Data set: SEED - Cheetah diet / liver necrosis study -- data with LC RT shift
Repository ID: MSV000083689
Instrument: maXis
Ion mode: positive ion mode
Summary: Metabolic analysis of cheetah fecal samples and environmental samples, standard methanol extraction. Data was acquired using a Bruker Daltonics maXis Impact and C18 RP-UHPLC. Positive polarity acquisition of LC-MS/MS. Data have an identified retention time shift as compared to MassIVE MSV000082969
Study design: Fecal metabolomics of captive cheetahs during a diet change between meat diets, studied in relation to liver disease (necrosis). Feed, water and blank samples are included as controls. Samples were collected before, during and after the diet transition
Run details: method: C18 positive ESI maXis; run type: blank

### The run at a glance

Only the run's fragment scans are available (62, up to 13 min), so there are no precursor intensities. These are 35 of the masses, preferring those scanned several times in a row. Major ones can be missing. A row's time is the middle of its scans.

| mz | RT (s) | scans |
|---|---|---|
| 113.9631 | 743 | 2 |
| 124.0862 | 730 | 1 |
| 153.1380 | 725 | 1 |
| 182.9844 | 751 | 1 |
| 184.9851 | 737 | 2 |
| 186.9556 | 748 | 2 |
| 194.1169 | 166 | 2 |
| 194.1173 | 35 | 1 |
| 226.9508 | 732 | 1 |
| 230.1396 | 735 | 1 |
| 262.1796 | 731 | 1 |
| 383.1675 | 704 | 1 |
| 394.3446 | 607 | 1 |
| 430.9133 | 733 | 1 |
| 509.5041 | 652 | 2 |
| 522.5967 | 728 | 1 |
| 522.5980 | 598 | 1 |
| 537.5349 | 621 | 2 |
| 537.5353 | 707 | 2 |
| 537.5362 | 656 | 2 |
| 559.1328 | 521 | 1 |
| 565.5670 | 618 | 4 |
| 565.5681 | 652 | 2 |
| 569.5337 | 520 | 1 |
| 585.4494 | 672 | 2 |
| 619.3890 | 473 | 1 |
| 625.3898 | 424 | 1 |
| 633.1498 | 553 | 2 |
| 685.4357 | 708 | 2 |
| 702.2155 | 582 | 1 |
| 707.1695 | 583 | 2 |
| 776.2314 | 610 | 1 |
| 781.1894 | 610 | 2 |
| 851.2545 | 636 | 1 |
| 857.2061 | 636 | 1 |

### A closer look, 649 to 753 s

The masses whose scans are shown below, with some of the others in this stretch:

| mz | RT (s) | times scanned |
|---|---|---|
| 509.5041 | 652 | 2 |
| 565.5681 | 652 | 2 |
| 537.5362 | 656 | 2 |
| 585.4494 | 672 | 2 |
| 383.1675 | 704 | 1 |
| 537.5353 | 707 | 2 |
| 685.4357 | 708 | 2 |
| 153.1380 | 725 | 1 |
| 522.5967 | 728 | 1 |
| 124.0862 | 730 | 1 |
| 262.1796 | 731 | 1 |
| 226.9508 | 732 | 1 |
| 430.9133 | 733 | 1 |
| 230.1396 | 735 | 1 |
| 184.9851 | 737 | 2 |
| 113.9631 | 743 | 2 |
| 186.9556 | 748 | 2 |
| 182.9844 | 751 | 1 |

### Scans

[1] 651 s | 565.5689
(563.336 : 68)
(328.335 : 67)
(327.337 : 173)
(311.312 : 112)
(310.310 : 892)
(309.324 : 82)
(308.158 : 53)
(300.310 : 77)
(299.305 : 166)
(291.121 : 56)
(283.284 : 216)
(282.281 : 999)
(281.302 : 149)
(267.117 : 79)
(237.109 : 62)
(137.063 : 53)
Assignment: Composition C36H73N2O2+; not identified further. A better scan would help confirm this.

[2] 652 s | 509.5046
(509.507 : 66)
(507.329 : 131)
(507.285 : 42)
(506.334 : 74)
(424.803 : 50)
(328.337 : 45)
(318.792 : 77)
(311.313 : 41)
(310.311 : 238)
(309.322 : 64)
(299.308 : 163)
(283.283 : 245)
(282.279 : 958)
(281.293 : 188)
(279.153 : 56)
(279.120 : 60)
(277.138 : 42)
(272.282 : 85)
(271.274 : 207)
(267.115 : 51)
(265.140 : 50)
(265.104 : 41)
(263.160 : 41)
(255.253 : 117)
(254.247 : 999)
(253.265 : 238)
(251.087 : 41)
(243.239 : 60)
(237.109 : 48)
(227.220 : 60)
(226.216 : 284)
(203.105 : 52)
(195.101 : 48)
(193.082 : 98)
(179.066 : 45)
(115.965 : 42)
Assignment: Composition C32H65N2O2+; not identified further. A better scan would help confirm this. (p = 0.97)

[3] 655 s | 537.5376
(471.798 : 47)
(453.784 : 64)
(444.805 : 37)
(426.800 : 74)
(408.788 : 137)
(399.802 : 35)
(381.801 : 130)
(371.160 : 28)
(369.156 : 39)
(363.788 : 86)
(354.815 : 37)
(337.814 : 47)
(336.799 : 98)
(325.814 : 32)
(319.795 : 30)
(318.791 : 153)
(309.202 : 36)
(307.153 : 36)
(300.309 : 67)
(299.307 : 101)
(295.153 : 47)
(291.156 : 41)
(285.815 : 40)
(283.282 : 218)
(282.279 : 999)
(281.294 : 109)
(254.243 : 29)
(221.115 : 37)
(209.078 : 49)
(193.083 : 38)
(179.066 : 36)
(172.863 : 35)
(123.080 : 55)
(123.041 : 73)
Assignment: [M+H]+ of C34H68N2O2; a weak lead is N-[2-(hexadecanoylamino)ethyl]hexadecanamide, CCCCCCCCCCCCCCCC(=O)NCCNC(=O)CCCCCCCCCCCCCCC or something close to it. (p = 0.63) Likely class: Fatty Acyls.

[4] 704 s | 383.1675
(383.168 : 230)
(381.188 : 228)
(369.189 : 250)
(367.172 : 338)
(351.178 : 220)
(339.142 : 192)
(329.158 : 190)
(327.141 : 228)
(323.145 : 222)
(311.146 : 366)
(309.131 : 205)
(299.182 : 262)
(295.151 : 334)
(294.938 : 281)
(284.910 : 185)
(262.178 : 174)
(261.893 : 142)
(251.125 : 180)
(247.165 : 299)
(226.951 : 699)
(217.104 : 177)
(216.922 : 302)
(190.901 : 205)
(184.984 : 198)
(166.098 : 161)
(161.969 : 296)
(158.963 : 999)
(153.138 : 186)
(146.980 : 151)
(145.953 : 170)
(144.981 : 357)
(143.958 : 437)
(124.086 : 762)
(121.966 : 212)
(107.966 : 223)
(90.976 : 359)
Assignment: Neutral losses: C2H4O2 to 323.145, C5H8O4 to 251.125.

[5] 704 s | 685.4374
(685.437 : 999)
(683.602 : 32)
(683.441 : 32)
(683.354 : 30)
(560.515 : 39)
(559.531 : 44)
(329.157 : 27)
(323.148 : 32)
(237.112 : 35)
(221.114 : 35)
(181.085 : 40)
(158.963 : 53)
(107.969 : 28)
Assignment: Best ion formula, uncertain: C42H63NaO4P+. This ion alone may not settle the call.

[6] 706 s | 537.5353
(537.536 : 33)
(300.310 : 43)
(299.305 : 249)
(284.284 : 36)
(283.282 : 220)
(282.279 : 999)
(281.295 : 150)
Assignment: [M+H]+ of C34H68N2O2; a weak lead is N-[2-(hexadecanoylamino)ethyl]hexadecanamide, CCCCCCCCCCCCCCCC(=O)NCCNC(=O)CCCCCCCCCCCCCCC or something close to it. (p = 0.58) Likely class: Fatty Acyls. A better scan would help confirm this.

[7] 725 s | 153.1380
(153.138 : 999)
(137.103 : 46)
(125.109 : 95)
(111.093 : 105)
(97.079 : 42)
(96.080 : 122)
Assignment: Composition C9H17N2+; not identified further. A better scan would help confirm this.

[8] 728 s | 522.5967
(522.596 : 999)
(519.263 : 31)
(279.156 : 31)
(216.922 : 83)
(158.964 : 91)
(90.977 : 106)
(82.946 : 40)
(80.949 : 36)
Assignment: Likely inorganic or metal-containing ion. (p = 0.80)

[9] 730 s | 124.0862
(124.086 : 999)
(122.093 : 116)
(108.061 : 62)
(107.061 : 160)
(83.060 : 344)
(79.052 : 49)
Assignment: Composition C6H10N3+; not identified further. A better scan would help confirm this. (p = 0.95)

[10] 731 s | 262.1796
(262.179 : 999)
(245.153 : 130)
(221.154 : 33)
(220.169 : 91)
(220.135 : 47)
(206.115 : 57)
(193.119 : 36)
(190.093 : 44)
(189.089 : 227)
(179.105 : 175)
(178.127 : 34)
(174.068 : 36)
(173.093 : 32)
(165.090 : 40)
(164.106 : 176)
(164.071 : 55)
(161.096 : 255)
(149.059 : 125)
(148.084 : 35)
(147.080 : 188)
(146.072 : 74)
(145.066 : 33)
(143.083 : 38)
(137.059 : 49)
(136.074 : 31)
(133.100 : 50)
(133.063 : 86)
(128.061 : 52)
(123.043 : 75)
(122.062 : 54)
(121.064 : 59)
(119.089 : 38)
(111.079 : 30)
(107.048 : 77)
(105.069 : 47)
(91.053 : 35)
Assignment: Composition C16H24NO2+; not identified further. A better scan would help confirm this.

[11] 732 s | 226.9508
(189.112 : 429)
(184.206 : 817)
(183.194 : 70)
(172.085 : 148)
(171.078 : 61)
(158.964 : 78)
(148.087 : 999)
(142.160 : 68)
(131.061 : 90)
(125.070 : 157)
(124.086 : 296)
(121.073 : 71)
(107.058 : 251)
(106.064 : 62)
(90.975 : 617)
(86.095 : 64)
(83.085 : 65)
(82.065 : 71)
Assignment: Likely salt cluster ion. A better scan would help confirm this. (p = 0.77)

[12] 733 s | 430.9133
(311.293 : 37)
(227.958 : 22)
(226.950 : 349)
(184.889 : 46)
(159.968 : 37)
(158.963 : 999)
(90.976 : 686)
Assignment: Likely salt cluster ion. (p = 0.84)

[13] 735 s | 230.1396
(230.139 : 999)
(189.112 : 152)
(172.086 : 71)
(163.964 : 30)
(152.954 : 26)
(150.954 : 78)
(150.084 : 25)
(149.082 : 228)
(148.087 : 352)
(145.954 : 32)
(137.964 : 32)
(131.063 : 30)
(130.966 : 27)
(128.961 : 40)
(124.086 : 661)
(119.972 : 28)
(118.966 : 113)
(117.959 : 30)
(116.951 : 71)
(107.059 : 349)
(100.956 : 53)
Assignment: Best ion formula, uncertain: C12H16N5+. A better scan would help confirm this. (p = 0.88)

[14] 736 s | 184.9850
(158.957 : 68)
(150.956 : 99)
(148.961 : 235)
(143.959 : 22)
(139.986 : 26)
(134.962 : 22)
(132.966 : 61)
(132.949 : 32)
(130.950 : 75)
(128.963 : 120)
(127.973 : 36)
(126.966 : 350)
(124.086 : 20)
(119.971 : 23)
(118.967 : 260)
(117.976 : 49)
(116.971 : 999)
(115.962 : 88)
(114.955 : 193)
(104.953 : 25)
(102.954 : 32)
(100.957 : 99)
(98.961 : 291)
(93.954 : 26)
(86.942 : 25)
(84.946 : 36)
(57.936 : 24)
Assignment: Likely inorganic or metal-containing ion. (p = 0.80)

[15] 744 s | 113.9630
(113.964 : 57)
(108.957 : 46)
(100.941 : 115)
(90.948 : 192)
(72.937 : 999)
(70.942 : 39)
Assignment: Likely inorganic or metal-containing ion. (p = 0.80)

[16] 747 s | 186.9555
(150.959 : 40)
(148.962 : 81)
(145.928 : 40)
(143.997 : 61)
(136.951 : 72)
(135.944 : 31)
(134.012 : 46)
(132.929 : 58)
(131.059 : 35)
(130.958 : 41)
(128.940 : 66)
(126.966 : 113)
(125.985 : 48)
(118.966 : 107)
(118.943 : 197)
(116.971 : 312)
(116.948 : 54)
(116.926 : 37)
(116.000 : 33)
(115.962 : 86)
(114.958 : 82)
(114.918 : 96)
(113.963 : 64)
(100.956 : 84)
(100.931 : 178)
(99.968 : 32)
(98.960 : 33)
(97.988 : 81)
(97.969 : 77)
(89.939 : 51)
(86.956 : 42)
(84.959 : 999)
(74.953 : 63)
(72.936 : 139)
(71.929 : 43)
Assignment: Likely inorganic or metal-containing ion. (p = 0.80)

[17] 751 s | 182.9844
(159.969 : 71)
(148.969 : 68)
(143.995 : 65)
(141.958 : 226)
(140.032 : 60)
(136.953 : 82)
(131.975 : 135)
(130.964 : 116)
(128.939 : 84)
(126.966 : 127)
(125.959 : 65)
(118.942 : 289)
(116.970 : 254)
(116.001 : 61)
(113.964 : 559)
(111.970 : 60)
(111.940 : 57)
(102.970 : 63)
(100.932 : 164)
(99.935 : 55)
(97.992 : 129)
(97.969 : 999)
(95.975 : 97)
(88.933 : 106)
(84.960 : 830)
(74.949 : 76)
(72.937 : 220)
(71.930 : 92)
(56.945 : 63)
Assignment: Likely inorganic or metal-containing ion. (p = 0.80)

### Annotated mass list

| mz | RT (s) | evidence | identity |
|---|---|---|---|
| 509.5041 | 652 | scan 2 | probably C32H65N2O2+ |
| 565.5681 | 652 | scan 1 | probably C36H73N2O2+ |
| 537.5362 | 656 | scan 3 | tentatively N-[2-(hexadecanoylamino)ethyl]hexadecanamide or an isomer, C34H68N2O2 [M+H]+, usually a lab contaminant |
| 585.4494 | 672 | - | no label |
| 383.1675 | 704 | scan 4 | no label |
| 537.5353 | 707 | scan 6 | tentatively N-[2-(hexadecanoylamino)ethyl]hexadecanamide or an isomer, C34H68N2O2 [M+H]+, usually a lab contaminant |
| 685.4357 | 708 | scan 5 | tentatively C42H63NaO4P+ |
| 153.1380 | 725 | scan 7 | probably C9H17N2+ |
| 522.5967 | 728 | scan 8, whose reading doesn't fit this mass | no label |
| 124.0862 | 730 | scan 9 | probably C6H10N3+ |
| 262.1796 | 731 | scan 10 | probably C16H24NO2+ |
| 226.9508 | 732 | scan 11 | probably a salt cluster ion |
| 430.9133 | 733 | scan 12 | probably a salt cluster ion |
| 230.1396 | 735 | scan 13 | tentatively C12H16N5+ |
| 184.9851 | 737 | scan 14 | probably an inorganic or metal-containing ion |
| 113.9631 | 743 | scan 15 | probably an inorganic or metal-containing ion |
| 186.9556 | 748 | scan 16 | probably an inorganic or metal-containing ion |
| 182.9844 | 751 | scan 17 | probably an inorganic or metal-containing ion |